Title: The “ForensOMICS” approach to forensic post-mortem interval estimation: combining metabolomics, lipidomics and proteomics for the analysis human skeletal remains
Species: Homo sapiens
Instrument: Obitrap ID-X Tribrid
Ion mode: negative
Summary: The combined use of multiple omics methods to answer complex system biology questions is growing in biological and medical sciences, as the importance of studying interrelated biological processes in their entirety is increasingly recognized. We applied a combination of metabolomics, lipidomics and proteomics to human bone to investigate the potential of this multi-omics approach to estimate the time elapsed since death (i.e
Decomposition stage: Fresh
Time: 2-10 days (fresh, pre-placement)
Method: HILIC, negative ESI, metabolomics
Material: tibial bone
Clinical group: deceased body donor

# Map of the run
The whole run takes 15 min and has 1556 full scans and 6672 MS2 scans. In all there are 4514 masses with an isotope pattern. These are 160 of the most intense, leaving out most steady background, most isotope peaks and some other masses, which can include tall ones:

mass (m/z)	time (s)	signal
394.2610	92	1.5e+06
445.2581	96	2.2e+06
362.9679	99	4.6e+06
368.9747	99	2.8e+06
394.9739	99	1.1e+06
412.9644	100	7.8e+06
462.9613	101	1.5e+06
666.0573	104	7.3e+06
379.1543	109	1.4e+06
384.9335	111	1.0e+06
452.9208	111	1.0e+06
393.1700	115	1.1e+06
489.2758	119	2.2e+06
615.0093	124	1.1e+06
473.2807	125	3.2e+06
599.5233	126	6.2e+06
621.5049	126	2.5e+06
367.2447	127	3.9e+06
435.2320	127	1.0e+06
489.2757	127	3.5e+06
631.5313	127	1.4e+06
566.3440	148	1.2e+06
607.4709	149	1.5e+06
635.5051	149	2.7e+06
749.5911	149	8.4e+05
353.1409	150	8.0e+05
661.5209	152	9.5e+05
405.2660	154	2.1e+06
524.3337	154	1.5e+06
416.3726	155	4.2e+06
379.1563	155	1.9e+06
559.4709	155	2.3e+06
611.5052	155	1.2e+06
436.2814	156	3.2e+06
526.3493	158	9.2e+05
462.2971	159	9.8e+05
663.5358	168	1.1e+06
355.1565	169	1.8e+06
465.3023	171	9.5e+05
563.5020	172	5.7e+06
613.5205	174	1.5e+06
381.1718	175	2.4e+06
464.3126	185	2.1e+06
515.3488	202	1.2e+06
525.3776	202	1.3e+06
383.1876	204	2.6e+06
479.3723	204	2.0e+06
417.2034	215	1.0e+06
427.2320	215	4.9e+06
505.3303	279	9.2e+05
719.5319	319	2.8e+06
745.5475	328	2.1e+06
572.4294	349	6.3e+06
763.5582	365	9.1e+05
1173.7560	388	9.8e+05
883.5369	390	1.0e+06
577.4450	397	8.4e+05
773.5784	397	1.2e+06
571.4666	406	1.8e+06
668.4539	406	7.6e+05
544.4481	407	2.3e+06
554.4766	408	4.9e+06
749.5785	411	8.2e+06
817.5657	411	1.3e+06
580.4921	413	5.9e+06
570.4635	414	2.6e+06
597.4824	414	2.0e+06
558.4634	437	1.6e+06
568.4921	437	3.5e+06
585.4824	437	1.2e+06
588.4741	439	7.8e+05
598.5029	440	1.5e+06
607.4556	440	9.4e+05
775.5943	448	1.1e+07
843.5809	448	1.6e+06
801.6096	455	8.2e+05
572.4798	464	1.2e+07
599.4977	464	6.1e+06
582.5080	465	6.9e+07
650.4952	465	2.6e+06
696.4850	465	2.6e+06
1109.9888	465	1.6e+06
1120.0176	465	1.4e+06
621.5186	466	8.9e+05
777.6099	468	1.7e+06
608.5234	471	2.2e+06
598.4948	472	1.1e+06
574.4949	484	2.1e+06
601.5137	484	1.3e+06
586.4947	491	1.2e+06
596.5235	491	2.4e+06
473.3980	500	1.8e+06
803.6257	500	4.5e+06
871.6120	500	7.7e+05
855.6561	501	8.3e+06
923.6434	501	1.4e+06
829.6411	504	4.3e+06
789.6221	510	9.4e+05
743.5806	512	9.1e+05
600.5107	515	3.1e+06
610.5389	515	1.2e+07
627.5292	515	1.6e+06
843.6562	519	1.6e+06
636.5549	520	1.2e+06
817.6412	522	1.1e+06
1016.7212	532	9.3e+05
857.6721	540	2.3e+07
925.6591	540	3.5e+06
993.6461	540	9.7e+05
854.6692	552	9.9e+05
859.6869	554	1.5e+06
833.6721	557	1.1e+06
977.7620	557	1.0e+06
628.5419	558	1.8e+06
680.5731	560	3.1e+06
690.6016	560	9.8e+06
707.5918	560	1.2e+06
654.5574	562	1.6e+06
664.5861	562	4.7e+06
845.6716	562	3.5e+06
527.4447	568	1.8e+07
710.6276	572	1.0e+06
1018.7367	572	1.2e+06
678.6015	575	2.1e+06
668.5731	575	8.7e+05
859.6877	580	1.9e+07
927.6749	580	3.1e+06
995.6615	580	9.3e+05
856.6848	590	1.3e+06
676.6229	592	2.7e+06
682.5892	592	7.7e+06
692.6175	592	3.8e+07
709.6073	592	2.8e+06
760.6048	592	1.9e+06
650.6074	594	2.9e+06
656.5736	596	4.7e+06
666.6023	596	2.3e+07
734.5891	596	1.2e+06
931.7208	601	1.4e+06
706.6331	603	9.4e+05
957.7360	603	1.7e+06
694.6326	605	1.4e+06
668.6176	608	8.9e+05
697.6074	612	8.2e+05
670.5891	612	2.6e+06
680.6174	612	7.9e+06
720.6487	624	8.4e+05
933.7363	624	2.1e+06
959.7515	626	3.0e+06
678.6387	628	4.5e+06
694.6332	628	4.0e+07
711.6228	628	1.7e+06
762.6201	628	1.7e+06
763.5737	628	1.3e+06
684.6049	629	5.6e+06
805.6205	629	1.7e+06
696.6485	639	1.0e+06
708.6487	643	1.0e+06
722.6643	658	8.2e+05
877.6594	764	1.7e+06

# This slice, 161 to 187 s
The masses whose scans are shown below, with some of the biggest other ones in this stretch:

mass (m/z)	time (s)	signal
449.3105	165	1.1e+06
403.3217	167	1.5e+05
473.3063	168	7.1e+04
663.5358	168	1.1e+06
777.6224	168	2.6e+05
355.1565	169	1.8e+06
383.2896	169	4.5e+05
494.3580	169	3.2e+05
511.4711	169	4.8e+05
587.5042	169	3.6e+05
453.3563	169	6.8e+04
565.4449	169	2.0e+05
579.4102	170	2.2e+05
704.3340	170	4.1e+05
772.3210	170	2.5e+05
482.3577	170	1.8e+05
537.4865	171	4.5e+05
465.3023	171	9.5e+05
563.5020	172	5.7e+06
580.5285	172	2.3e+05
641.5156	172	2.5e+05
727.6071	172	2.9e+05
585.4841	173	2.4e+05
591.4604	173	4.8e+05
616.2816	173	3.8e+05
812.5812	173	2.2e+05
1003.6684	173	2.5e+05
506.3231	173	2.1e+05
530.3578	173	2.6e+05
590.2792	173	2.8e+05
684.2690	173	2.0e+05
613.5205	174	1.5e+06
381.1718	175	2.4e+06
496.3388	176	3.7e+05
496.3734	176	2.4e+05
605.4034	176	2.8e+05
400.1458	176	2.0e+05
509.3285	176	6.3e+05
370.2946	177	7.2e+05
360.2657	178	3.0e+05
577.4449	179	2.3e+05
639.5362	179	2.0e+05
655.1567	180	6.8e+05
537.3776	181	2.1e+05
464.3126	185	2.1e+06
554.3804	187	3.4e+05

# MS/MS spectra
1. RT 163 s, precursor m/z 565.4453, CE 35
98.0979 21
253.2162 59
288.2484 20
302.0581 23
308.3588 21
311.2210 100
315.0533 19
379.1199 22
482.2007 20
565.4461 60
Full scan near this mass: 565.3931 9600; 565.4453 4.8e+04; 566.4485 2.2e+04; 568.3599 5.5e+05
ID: C34H61O6-; most likely C34H62O6 as [M-H]-. No structure assigned. Class: Fatty Acyls. This scan alone may not settle the call.
Peak formulas, by exact mass: 253.2162 C16H29O2- | 311.2210 C18H31O4- | 565.4461 C34H61O6- (precursor)

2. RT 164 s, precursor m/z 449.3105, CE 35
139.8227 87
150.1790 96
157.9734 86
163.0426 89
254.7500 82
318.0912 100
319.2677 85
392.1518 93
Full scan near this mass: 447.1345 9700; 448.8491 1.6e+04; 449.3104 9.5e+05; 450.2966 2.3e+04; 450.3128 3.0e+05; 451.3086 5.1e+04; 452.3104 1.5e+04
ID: Tentative composition C27H45O3S-. This ion alone may not settle the call. Much of the strong signal is not assigned to this ion.

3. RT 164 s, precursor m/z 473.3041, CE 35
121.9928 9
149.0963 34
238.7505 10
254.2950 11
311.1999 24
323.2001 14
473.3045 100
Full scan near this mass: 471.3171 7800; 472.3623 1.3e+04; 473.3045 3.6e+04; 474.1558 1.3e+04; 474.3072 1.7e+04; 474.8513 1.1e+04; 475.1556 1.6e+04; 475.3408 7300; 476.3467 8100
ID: C32H41O3-; most likely C32H42O3 as [M-H]-. No structure assigned. Class: Benzene and substituted derivatives.
Ranked candidates for C32H42O3 [M-H]-: CC(C)(C)c1ccc(O)c(Cc2cc(C(C)(C)C)cc(Cc3cc(C(C)(C)C)ccc3O)c2O)c1 (49%) | CC(C)(C)c1ccc(Cc2cc(C(C)(C)C)cc(Cc3ccc(C(C)(C)C)cc3O)c2O)c(O)c1 (9%) | something else (42%)
Peak formulas, by exact mass: 149.0963 C10H13O- | 311.1999 C21H27O2- | 323.2001 C22H27O2- | 473.3045 C32H41O3- (precursor)

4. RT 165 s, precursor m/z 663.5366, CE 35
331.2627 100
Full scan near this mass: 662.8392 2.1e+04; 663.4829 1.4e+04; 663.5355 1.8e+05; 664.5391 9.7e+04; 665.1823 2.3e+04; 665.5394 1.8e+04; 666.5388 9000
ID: Tentative composition C44H71O4-. This scan alone may not settle the call.
Peak formulas, by exact mass: 331.2627 C22H35O2-

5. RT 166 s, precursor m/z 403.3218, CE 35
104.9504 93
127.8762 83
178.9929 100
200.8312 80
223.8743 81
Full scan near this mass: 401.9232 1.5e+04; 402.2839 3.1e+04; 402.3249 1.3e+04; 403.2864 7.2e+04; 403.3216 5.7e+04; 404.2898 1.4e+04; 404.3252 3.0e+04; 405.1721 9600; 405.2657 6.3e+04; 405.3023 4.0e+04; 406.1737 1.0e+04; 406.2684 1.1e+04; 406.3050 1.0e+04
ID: Tentative composition C26H43O3-. This ion alone may not settle the call. Much of the strong signal is not assigned to this ion. The spectrum may be mixed.

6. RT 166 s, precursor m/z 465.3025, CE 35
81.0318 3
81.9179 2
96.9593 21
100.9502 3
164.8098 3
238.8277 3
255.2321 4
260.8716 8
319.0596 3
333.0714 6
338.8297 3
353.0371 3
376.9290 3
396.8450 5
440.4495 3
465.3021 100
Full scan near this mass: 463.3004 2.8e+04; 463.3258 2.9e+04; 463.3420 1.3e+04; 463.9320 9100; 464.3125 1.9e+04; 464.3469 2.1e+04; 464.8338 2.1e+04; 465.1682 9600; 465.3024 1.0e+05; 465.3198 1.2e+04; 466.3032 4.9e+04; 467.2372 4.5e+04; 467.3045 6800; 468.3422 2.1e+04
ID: Tentative composition C27H45O4S-.

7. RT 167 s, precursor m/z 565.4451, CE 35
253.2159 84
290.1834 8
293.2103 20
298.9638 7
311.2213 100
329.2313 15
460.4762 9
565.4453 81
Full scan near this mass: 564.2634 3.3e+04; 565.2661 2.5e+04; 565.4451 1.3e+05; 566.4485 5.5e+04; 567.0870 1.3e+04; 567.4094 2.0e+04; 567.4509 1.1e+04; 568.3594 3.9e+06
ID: The ion is C34H61O6-.
Peak formulas, by exact mass: 253.2159 C16H29O2- | 293.2103 C18H29O3- | 311.2213 C18H31O4- | 329.2313 C18H33O5- | 565.4453 C34H61O6- (precursor)

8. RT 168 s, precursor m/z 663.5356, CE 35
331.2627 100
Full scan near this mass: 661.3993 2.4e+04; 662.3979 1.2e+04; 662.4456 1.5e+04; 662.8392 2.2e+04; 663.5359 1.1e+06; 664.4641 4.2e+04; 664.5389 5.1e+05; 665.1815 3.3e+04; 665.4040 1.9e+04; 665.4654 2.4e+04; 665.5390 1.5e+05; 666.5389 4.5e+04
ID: The ion is C44H71O4-.
Peak formulas, by exact mass: 331.2627 C22H35O2-

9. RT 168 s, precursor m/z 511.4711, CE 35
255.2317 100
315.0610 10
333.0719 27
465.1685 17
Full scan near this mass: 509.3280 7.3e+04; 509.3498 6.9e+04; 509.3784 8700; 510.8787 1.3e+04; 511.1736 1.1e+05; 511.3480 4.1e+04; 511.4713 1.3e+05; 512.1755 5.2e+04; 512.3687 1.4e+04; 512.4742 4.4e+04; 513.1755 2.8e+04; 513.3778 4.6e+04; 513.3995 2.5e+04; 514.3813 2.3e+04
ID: The ion is C32H63O4-.
Peak formulas, by exact mass: 255.2317 C16H31O2-

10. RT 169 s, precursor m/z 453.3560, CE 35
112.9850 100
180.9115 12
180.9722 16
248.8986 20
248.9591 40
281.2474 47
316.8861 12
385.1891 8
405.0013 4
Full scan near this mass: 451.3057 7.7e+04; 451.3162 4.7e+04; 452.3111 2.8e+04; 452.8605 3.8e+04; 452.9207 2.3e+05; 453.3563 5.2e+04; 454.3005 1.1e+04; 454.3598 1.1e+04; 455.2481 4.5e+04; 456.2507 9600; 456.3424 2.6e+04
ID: The ion is C27H49O5-. This scan alone may not settle the call. Much of the strong signal is not assigned to this ion. The spectrum may be mixed.

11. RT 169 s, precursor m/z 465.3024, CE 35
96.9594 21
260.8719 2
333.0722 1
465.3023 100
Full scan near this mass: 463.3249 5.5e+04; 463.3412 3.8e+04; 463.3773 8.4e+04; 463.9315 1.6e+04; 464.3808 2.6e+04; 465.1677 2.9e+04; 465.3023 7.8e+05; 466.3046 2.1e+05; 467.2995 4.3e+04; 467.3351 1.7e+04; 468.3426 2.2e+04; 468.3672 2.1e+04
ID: [M-H]- of C27H46O4S; a weak lead is cholesterol sulfate, CC(C)CCCC(C)C1CCC2C3CC=C4CC(OS(=O)(=O)O)CCC4(C)C3CCC12C or something close to it.
Ranked candidates for C27H46O4S [M-H]-: cholesterol sulfate, CC(C)CCCC(C)C1CCC2C3CC=C4CC(OS(=O)(=O)O)CCC4(C)C3CCC12C (47%) | CC(CCC(C)(C)C)C1CCC2C3CC=C4CC(OS(=O)(=O)O)CCC4(C)C3CCC12C (8%) | CC(C)CCCC(C)C1CC2C3CC=C4CC(OS(=O)(=O)O)CCC4(C)C3CCC2(C)C1 (6%) | CC(C)CCCC(C)C1CCC2C3CC=C4CCCC(OS(=O)(=O)O)C4(C)C3CCC12C (5%) | CCCCCCCCC1CCC2C3CC=C4CC(OS(=O)(=O)O)CCC4(C)C3CCC12C (3%) | something else (31%)
Peak formulas, by exact mass: 96.9594 HO4S- | 465.3023 C27H45O4S- (precursor)

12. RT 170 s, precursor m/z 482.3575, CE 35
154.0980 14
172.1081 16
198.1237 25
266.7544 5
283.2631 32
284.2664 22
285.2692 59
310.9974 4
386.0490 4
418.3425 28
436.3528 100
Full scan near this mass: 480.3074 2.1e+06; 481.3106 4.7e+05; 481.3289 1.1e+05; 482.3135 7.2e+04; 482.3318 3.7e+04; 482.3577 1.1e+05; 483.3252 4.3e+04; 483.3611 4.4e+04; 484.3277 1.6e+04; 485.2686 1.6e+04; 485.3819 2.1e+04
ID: Tentative composition C26H48N3O5-. This scan alone may not settle the call.
Peak formulas, by exact mass: 154.0980 C7H12N3O- | 172.1081 C7H14N3O2- | 198.1237 C9H16N3O2- | 283.2631 C18H35O2- | 418.3425 C25H44N3O2- | 436.3528 C25H46N3O3-

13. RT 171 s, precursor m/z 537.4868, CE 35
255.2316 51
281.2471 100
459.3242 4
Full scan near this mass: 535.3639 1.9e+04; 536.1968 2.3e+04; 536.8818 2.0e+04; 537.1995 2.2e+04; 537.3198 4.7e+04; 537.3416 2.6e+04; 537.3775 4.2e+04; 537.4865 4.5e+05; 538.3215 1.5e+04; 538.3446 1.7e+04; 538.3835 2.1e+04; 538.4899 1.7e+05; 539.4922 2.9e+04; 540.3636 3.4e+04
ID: The ion is C34H65O4-.
Peak formulas, by exact mass: 255.2316 C16H31O2- | 281.2471 C18H33O2-

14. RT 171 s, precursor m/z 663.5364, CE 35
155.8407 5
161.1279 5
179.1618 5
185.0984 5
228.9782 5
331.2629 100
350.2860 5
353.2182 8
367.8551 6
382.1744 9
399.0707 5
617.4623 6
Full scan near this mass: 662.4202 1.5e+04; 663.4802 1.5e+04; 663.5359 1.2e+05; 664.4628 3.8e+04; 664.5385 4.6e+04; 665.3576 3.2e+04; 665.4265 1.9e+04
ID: Tentative composition C44H71O4-. This scan alone may not settle the call.
Peak formulas, by exact mass: 331.2629 C22H35O2-

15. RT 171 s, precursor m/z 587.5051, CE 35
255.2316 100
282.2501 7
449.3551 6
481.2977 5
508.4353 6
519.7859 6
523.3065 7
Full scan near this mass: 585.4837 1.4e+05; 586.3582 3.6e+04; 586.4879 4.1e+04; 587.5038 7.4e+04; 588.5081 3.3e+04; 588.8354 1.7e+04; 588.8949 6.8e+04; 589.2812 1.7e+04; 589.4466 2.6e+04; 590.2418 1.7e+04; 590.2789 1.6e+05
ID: Tentative composition C38H67O4-. This scan alone may not settle the call.
Ranked candidates for C38H68O4 [M-H]-: 9-hexadecanoyloxydocosa-10,13,16-trienoic acid, CCCCCC=CCC=CCC=CC(CCCCCCCC(=O)O)OC(=O)CCCCCCCCCCCCCCC (18%) | something else (82%)
Peak formulas, by exact mass: 255.2316 C16H31O2-

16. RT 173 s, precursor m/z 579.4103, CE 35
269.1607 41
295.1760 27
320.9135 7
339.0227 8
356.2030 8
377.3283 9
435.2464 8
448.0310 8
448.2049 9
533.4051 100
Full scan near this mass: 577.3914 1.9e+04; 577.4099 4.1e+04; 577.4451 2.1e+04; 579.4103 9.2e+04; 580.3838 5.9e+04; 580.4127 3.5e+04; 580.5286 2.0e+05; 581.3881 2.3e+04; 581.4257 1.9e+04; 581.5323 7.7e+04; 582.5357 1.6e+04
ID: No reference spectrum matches. Ranked ion formulas (unconfirmed): C30H59O10- 0.73. If C30H59O10-: peaks explained: 533.4051 C29H57O8-, 377.3283 C21H45O5-, 295.1760 C13H27O7-, 269.1607 C11H25O7-. Mass differences fit CH2O2 to 533.4051.

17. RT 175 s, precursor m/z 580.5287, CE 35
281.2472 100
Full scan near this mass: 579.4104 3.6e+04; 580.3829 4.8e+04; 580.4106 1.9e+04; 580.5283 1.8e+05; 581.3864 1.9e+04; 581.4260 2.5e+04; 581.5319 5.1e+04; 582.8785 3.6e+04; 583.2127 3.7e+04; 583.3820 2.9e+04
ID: Tentative composition C36H70NO4-.
Peak formulas, by exact mass: 281.2472 C18H33O2-

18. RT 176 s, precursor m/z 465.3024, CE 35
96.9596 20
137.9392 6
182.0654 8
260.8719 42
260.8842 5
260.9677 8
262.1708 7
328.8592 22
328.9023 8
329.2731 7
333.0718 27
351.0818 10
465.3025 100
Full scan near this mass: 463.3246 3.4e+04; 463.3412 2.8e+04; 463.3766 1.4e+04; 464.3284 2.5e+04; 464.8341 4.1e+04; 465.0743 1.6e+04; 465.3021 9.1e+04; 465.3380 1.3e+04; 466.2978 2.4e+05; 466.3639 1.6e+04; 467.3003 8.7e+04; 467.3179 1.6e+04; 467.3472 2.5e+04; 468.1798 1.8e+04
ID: Tentative composition C27H45O4S-. This scan alone may not settle the call.

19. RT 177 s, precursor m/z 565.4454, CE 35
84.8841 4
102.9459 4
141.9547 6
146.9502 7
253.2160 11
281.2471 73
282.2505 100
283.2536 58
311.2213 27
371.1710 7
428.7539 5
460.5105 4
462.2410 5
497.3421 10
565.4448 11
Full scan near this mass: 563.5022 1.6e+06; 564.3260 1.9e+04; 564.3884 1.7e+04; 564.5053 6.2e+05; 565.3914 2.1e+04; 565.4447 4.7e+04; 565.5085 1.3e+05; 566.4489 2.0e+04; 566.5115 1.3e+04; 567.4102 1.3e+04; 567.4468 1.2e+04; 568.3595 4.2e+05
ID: Tentative composition C34H61O6-. This scan alone may not settle the call. Much of the strong signal is not assigned to this ion. The spectrum may be mixed.

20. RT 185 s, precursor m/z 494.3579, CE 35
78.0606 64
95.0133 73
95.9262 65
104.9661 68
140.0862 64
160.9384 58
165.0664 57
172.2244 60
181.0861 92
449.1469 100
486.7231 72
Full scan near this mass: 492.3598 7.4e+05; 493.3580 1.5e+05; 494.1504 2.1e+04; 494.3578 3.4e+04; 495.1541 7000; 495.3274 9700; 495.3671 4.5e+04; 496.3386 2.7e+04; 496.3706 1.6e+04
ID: Tentative composition C25H53NO6P-. This ion alone may not settle the call. Much of the strong signal is not assigned to this ion.

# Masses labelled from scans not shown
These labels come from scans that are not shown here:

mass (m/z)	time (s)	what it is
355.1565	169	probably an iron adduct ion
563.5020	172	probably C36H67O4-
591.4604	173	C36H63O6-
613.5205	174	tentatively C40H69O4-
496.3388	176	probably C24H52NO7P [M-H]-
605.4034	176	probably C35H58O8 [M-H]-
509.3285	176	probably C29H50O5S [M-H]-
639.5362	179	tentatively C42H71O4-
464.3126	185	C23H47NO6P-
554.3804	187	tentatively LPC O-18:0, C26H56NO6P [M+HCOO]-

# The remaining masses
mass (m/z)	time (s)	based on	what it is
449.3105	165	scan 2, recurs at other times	tentatively C27H45O3S- (the spectrum may be mixed) (perhaps background, or a peak's tail)
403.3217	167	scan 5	tentatively C26H43O3- (the spectrum may be mixed)
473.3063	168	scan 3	probably C32H42O3 [M-H]-
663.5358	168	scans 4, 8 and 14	tentatively C44H71O4-
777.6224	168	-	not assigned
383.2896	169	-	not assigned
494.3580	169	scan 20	tentatively C25H53NO6P- (the spectrum may be mixed)
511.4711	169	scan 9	C32H63O4-
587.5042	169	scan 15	tentatively C38H67O4-
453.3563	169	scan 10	probably C27H49O5- (the spectrum may be mixed)
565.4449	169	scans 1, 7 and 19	probably C34H62O6 [M-H]-
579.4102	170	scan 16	not assigned
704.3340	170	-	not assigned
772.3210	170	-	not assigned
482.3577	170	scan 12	tentatively C26H48N3O5-
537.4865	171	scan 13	C34H65O4-
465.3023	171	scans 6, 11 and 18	tentatively cholesterol sulfate or an isomer, C27H46O4S [M-H]-
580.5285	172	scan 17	tentatively C36H70NO4-
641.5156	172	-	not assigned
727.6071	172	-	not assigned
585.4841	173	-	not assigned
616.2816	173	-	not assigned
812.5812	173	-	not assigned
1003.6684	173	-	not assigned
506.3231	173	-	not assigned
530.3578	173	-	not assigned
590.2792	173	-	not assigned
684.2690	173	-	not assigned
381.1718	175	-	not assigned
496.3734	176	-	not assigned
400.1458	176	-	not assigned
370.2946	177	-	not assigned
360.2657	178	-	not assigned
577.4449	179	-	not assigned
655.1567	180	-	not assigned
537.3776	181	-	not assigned